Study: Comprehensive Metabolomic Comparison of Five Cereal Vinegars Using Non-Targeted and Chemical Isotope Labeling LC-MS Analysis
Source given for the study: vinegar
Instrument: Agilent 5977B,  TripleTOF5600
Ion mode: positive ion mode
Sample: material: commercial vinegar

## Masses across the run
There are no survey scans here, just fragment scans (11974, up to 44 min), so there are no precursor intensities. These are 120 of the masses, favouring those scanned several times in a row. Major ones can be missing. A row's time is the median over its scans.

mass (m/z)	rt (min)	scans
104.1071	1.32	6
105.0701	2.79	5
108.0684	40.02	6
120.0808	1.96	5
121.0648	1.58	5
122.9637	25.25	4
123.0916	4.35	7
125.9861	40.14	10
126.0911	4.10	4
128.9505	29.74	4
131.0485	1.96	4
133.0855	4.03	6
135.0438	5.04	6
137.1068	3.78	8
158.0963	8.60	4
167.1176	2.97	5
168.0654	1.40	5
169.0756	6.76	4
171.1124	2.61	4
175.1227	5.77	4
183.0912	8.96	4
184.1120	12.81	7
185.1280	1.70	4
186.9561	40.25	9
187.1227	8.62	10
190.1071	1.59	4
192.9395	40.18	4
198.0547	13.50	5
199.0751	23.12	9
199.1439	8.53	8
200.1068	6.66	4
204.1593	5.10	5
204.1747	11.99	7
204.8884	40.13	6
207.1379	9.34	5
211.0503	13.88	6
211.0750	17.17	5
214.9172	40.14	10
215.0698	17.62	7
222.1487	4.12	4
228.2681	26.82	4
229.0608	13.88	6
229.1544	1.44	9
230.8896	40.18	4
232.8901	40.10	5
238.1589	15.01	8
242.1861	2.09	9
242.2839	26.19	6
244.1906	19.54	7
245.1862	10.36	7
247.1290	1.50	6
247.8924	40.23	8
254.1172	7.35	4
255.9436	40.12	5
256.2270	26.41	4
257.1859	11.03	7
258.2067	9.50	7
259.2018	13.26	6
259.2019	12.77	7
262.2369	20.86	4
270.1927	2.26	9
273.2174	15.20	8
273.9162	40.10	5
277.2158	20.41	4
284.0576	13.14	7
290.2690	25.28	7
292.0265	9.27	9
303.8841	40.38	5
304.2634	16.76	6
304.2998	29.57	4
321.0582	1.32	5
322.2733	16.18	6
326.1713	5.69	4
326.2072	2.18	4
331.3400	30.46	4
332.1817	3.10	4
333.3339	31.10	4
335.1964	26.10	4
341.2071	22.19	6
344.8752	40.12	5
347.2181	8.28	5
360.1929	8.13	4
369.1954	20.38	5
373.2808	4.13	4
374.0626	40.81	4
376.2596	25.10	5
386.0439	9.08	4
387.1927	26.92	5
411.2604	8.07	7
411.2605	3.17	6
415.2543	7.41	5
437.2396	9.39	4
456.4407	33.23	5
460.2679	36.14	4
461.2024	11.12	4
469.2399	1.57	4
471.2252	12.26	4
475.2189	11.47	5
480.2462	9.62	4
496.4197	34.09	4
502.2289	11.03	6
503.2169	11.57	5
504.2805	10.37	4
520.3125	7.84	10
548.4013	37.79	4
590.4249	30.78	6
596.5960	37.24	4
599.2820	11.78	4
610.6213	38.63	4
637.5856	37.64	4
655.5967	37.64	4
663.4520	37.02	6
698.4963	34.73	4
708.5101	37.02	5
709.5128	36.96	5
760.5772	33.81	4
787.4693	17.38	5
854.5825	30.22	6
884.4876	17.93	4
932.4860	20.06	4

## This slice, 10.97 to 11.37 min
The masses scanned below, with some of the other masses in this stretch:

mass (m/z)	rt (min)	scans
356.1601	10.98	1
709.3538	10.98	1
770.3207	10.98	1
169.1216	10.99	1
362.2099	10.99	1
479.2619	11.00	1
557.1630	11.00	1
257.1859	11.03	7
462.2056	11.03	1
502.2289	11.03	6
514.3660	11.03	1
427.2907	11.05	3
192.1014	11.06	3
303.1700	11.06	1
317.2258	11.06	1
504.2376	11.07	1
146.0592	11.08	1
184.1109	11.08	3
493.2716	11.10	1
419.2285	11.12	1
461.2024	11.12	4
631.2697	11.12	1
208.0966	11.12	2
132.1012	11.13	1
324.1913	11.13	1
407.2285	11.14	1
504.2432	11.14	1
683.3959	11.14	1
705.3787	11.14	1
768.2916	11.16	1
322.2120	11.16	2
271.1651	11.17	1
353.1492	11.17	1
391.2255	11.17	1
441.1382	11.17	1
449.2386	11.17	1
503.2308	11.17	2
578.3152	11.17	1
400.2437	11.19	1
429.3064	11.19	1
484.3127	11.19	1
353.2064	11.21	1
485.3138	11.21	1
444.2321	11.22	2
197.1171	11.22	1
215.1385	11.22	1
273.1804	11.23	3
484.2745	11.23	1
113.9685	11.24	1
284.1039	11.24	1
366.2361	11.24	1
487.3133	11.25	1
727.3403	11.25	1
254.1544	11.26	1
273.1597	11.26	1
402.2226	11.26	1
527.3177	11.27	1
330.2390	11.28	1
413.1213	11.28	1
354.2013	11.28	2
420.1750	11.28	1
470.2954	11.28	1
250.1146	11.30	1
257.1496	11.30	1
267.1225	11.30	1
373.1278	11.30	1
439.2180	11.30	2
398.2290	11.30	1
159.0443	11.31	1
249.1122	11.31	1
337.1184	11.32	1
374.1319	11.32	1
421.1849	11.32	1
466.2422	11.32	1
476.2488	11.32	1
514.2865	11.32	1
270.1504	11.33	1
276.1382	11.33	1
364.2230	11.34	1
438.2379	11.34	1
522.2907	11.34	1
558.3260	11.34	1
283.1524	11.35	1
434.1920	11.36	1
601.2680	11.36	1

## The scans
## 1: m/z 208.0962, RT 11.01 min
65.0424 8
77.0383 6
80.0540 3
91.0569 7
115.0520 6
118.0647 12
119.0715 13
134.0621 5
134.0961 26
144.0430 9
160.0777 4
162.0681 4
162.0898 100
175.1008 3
Ion formula probably C11H14NO3+. This spectrum alone may not be enough to confirm it.

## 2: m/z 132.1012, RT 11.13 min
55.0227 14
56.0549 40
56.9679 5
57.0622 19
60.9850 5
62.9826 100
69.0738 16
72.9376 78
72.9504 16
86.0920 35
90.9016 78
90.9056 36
Ion formula probably C6H14NO2+. This spectrum alone may not be enough to confirm it. Much of the strong signal is not assigned to this ion.

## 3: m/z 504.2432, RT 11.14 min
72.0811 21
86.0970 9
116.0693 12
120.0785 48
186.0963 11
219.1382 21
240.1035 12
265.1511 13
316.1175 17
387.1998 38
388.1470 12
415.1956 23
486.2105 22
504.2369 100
Small ions: 86.0970 C5H12N+, 72.0811 C4H10N+. No confident formula. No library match.

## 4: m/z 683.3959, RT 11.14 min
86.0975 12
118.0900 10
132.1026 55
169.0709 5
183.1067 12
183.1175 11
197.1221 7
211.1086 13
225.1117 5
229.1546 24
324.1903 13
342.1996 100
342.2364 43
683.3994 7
Composition C32H55N6O10+; not identified further.
Assigned peaks: 683.3994: C32H55N6O10+ precursor; 342.2364: C12H32N5O6+; 342.1996: C11H28N5O7+; 229.1546: C11H21N2O3+; 225.1117: C12H17O4+; 211.1086: C10H15N2O3+; 183.1175: C14H15+; 169.0709: C5H13O6+; 132.1026: C6H14NO2+; 86.0975: C5H12N+

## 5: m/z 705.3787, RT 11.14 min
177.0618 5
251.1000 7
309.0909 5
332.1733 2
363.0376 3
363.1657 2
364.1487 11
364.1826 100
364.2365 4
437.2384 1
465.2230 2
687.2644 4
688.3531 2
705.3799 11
Composition C32H54N6NaO10+; not identified further. Another ion of the same compound would help confirm this.
Assigned peaks: 705.3799: C32H54N6NaO10+ precursor; 177.0618: C4H9N4O4+

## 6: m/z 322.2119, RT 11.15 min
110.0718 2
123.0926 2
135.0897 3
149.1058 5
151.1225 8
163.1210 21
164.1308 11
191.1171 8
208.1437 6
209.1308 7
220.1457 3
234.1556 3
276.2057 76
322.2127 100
Composition C17H28N3O3+; not identified further. Class: Carboxylic acids and derivatives.
Assigned peaks: 322.2127: C17H28N3O3+ precursor; 276.2057: C16H26N3O+ (loss of CH2O2); 220.1457: C12H18N3O+; 208.1437: C11H18N3O+; 191.1171: C11H15N2O+; 164.1308: C10H16N2+•; 151.1225: C9H15N2+

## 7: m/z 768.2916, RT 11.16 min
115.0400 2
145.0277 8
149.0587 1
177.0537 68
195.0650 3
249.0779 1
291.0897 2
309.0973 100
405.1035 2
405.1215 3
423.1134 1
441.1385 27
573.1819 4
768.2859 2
Ion C32H50NO20+, likely [M+NH4]+ of C32H46O20; structure open.
Assigned peaks: 768.2859: C32H50NO20+ precursor; 573.1819: C25H33O15+; 441.1385: C20H25O11+; 309.0973: C15H17O7+; 177.0537: C10H9O3+; 145.0277: C9H5O2+

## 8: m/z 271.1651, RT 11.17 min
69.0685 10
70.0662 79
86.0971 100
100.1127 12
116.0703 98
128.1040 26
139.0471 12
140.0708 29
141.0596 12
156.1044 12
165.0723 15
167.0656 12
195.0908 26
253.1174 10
Ion C13H23N2O4+, likely [M+H]+ of C13H22N2O4; structure open. Class: Carboxylic acids and derivatives.
Assigned peaks: 140.0708: C7H10NO2+; 116.0703: C5H10NO2+; 100.1127: C6H14N+; 86.0971: C5H12N+; 70.0662: C4H8N+
Ranked candidates for C13H22N2O4 [M+H]+: CC(=O)NC(CC(C)C)C(=O)N1CCCC1C(=O)O: 18%; CCC(C)C(NC(C)=O)C(=O)N1CCCC1C(=O)O (in silico): 3%; other: 79%

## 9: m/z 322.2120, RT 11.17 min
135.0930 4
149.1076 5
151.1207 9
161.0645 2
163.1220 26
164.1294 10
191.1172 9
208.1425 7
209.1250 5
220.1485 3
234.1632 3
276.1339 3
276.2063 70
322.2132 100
Composition C17H28N3O3+; not identified further.
Assigned peaks: 322.2132: C17H28N3O3+ precursor; 276.2063: C16H26N3O+ (loss of CH2O2); 191.1172: C11H15N2O+; 164.1294: C7H18NO3+; 149.1076: C9H13N2+; 135.0930: C8H11N2+

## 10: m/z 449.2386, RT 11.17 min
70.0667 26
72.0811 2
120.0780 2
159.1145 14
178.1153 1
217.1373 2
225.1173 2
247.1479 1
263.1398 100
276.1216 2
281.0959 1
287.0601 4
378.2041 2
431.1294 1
Ion formula probably C22H33N4O6+. Another ion of the same compound would help confirm this.
Assigned peaks: 263.1398: C14H19N2O3+

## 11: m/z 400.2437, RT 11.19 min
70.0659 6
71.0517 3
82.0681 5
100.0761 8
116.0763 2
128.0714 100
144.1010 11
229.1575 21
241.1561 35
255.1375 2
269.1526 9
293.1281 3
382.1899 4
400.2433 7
Ion C19H34N3O6+, likely [M+H]+ of C19H33N3O6; structure open.
Assigned peaks: 400.2433: C19H34N3O6+ precursor; 241.1561: C12H21N2O3+; 229.1575: C16H21O+; 144.1010: C7H14NO2+; 128.0714: C6H10NO2+; 100.0761: C5H10NO+; 70.0659: C4H8N+

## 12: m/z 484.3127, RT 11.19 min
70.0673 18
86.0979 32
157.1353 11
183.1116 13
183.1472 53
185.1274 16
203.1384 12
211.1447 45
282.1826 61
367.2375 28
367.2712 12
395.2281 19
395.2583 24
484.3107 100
Ion C23H42N5O6+, likely [M+H]+ of C23H41N5O6; structure open.
Assigned peaks: 484.3107: C23H42N5O6+ precursor; 395.2281: C19H31N4O5+ (loss of C4H11NO); 367.2712: C19H35N4O3+; 282.1826: C14H24N3O3+; 211.1447: C11H19N2O2+; 203.1384: C9H19N2O3+; 183.1116: C7H13N5O+•

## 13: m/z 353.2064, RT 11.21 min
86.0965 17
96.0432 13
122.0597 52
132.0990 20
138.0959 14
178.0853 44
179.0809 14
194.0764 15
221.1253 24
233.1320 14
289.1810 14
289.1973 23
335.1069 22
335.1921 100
Small ions: 86.0965 C5H12N+. No confident formula. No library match.

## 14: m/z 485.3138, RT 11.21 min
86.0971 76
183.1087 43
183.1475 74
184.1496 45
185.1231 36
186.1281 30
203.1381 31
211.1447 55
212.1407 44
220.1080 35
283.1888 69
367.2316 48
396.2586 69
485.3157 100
Ion C23H42N5O6+, likely [M+H]+ of C23H41N5O6; structure open. What was isolated is the M+1 isotope of that ion.

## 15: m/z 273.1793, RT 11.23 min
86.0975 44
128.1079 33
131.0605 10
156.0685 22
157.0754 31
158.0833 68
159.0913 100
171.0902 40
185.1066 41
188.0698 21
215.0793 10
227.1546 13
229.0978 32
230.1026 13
Ion C13H25N2O4+, likely [M+H]+ of C13H24N2O4; structure open.
Assigned peaks: 185.1066: C12H13N2+; 159.0913: C10H11N2+; 158.0833: C10H10N2+•; 157.0754: C10H9N2+; 131.0605: C8H7N2+; 128.1079: C7H14NO+; 86.0975: C5H12N+

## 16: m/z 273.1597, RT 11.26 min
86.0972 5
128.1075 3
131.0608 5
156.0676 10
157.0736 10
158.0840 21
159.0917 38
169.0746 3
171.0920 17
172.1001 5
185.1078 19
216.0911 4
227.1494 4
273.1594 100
Ion C16H21N2O2+, likely [M+H]+ of C16H20N2O2; structure open.
Assigned peaks: 273.1594: C16H21N2O2+ precursor; 185.1078: C12H13N2+ (loss of C4H8O2); 172.1001: C11H12N2+•; 171.0920: C11H11N2+; 159.0917: C10H11N2+; 158.0840: C10H10N2+•; 156.0676: C10H8N2+•; 131.0608: C8H7N2+; 128.1075: C7H14NO+; 86.0972: C5H12N+

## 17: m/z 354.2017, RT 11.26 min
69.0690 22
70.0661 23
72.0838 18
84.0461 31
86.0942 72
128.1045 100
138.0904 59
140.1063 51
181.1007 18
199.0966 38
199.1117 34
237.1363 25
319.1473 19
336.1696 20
Ion formula probably C17H28N3O5+. This spectrum alone may not be enough to confirm it.

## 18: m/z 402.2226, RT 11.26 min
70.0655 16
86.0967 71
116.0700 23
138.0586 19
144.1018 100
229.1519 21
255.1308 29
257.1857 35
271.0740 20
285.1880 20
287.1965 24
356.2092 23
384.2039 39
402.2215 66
Small ions: 116.0700 C5H10NO2+, 86.0967 C5H12N+, 70.0655 C4H8N+. No confident formula. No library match.

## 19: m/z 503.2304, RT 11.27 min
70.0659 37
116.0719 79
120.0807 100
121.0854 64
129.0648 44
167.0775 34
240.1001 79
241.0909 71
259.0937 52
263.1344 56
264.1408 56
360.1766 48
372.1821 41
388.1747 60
Ion formula probably C24H32N5O7+. What was isolated is the M+1 isotope of that ion.

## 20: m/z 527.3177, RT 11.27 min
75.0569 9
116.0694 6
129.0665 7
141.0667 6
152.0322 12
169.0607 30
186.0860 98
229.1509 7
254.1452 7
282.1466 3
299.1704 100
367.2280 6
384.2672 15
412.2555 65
Ion C24H43N6O7+, likely [M+H]+ of C24H42N6O7; structure open.
Assigned peaks: 412.2555: C19H34N5O5+; 384.2672: C23H34N3O2+; 367.2280: C13H31N6O6+; 299.1704: C13H23N4O4+; 254.1452: C7H20N5O5+; 169.0607: C7H9N2O3+; 141.0667: C6H9N2O2+; 129.0665: C5H9N2O2+

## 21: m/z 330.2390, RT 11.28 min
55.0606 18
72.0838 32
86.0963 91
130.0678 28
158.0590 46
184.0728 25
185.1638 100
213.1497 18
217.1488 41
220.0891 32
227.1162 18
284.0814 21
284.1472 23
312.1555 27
Ion formula probably C16H32N3O4+.

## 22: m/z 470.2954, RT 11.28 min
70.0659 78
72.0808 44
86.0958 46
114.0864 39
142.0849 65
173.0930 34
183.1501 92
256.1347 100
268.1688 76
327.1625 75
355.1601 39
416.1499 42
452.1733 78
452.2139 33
Small ions: 86.0958 C5H12N+, 72.0808 C4H10N+, 70.0659 C4H8N+. No confident formula. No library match.

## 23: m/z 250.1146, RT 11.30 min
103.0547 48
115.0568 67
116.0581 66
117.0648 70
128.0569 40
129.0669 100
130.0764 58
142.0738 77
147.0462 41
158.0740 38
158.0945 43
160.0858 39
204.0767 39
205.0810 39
Composition C14H17O4+; not identified further. What was isolated is the M+1 isotope of that ion.

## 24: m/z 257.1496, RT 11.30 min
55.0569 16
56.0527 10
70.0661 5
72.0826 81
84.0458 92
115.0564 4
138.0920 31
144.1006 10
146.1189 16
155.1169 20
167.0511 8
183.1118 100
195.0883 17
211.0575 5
Ion formula probably C12H21N2O4+. This spectrum alone may not be enough to confirm it.

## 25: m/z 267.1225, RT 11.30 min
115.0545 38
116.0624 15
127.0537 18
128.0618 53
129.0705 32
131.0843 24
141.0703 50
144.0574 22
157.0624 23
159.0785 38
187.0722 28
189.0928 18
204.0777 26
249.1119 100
Ion C14H19O5+, likely [M+H]+ of C14H18O5; structure open.
Assigned peaks: 249.1119: C14H17O4+ (loss of H2O); 204.0777: C12H12O3+•; 144.0574: C10H8O+•; 141.0703: C11H9+; 129.0705: C10H9+; 128.0618: C10H8+•; 127.0537: C10H7+; 116.0624: C9H8+•; 115.0545: C9H7+

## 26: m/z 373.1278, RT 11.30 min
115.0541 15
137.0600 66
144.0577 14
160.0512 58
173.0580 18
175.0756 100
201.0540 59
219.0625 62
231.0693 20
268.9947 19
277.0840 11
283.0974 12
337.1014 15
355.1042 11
Ion C20H21O7+, likely [M+H]+ of C20H20O7; structure open.
Assigned peaks: 283.0974: C17H15O4+ (loss of C3H6O3); 201.0540: C12H9O3+; 175.0756: C11H11O2+; 160.0512: C10H8O2+•; 144.0577: C10H8O+•; 137.0600: C8H9O2+; 115.0541: C9H7+

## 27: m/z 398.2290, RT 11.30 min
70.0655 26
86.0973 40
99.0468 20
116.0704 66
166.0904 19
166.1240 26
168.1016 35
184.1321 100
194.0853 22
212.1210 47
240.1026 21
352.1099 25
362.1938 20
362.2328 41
Ion formula probably C19H32N3O6+. Another ion of the same compound would help confirm this.
Assigned peaks: 212.1210: C15H16O+•; 194.0853: C13H10N2+•; 168.1016: C9H14NO2+; 166.1240: C10H16NO+; 116.0704: C5H10NO2+; 86.0973: C5H12N+; 70.0655: C4H8N+

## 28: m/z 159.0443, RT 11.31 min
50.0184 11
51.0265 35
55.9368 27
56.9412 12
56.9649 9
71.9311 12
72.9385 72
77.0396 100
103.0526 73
Ion formula probably C10H7O2+. Much of the strong signal is not assigned to this ion.

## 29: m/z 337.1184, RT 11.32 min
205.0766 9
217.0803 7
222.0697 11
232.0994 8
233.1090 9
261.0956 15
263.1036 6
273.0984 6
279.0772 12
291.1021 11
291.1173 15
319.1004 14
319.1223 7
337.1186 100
Mass differences fit C5H8O4 to 205.0766. No confident formula. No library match.

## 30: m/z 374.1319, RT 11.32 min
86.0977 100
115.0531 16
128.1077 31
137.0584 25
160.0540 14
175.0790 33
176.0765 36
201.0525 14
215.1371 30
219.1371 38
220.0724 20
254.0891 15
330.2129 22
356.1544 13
Small ions: 128.1077 C7H14NO+, 86.0977 C5H12N+. No confident formula. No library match.

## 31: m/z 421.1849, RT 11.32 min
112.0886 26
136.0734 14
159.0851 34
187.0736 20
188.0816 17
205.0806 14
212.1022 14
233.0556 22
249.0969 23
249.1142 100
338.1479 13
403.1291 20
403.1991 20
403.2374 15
Ion formula probably C22H29O8+.

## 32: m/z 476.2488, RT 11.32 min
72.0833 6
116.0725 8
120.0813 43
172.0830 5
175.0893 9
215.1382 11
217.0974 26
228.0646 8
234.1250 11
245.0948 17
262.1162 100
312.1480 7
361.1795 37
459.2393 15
Ion C23H34N5O6+, likely [M+H]+ of C23H33N5O6; structure open.
Assigned peaks: 361.1795: C22H23N3O2+•; 234.1250: C12H16N3O2+; 217.0974: C12H13N2O2+; 172.0830: C5H10N5O2+; 120.0813: C8H10N+
Ranked candidates for C23H33N5O6 [M+H]+: CC(C)C(NC(=O)C(CC(N)=O)NC(=O)C(N)Cc1ccccc1)C(=O)N1CCCC1C(=O)O (in silico): 21%; other: 79%

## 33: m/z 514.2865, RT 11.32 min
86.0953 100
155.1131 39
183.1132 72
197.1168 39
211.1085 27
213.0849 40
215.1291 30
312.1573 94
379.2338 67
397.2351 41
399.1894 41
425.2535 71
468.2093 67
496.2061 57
No confident formula. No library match.

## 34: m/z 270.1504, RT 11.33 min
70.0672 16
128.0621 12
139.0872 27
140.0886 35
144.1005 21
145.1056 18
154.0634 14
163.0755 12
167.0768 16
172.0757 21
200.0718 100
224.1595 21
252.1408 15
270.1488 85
Mass differences fit H2O to 252.1408. No confident formula. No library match.

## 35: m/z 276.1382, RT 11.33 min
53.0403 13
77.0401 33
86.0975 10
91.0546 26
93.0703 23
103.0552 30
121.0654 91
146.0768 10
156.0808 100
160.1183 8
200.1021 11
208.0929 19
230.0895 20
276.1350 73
Small ions: 156.0808 C11H10N+, 121.0654 C8H9O+, 103.0552 C8H7+, 93.0703 C7H9+, 91.0546 C7H7+, 86.0975 C5H12N+. No confident formula. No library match.

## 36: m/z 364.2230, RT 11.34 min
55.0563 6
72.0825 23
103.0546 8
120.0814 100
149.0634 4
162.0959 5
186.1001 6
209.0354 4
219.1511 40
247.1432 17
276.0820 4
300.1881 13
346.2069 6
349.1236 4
Ion formula probably C19H30N3O4+. Another ion of the same compound would help confirm this.
Assigned peaks: 247.1432: C14H19N2O2+; 120.0814: C8H10N+; 103.0546: C8H7+

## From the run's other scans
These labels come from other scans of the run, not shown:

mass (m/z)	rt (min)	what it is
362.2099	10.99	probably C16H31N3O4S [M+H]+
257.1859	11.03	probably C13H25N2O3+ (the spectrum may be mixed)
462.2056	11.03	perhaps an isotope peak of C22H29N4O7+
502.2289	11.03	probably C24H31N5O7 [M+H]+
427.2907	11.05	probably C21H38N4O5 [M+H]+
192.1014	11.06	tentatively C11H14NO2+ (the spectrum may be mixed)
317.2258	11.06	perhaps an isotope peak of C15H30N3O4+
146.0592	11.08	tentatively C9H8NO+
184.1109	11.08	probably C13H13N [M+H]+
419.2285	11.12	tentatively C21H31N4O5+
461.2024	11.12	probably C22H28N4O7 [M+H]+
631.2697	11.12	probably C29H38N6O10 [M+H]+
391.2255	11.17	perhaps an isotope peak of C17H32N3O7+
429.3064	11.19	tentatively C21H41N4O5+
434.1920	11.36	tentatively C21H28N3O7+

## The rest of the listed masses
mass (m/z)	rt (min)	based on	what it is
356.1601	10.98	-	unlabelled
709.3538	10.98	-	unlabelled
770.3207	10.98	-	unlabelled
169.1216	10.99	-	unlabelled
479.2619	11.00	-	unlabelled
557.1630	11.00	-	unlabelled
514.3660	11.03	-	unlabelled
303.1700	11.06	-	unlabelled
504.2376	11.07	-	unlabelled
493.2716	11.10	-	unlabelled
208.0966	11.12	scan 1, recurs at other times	tentatively C11H14NO3+ (perhaps background, or a peak's tail)
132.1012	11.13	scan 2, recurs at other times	tentatively C6H14NO2+ (the spectrum may be mixed) (perhaps background, or a peak's tail)
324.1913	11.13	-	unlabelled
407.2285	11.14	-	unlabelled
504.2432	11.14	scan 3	unlabelled
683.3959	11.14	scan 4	C32H55N6O10+
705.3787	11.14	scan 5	probably C32H54N6NaO10+
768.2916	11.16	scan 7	probably C32H46O20 [M+NH4]+
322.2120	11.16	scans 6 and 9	C17H28N3O3+
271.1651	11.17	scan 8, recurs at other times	probably C13H22N2O4 [M+H]+ (perhaps background, or a peak's tail)
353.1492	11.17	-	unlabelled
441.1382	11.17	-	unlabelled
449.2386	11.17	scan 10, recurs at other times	tentatively C22H33N4O6+ (perhaps background, or a peak's tail)
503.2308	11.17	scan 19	perhaps an isotope peak of C24H32N5O7+
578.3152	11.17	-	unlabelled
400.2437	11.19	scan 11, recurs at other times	probably C19H33N3O6 [M+H]+ (perhaps background, or a peak's tail)
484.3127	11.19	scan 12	probably C23H41N5O6 [M+H]+
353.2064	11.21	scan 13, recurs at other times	unlabelled (perhaps background, or a peak's tail)
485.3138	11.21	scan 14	perhaps an isotope peak of C23H42N5O6+
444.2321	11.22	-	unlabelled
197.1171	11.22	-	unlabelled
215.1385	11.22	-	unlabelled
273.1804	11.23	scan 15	probably C13H24N2O4 [M+H]+
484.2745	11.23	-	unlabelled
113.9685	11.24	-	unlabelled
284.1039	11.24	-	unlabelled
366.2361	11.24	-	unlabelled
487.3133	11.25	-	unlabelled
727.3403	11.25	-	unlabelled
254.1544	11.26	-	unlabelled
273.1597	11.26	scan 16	probably C16H20N2O2 [M+H]+
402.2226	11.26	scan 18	unlabelled
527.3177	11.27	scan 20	probably C24H42N6O7 [M+H]+
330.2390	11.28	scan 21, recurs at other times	tentatively C16H32N3O4+ (perhaps background, or a peak's tail)
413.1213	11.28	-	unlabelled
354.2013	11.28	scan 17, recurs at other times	tentatively C17H28N3O5+ (perhaps background, or a peak's tail)
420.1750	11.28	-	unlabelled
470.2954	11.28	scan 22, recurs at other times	unlabelled (perhaps background, or a peak's tail)
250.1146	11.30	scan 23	perhaps an isotope peak of C14H17O4+
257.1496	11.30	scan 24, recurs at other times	tentatively C12H21N2O4+ (perhaps background, or a peak's tail)
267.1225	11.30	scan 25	probably C14H18O5 [M+H]+
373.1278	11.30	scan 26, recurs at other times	probably C20H20O7 [M+H]+ (perhaps background, or a peak's tail)
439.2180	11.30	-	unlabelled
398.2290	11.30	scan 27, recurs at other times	tentatively C19H32N3O6+ (perhaps background, or a peak's tail)
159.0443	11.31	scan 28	tentatively C10H7O2+ (the spectrum may be mixed)
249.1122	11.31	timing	probably [M+H-H2O]+ of the molecule that gives 267.1225 (C14H18O5)
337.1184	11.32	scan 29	unlabelled
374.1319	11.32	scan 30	unlabelled
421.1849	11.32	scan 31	tentatively C22H29O8+
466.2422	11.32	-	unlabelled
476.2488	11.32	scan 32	probably C23H33N5O6 [M+H]+
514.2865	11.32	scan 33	unlabelled
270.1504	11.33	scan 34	unlabelled
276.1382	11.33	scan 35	unlabelled
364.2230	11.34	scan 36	tentatively C19H30N3O4+
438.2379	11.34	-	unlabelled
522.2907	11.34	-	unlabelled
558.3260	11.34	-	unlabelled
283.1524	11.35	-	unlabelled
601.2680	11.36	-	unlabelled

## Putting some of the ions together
- At 11.30 min, 2 masses probably come from one molecule, C14H18O5: 267.1225 [M+H]+ and 249.1122 [M+H-H2O]+.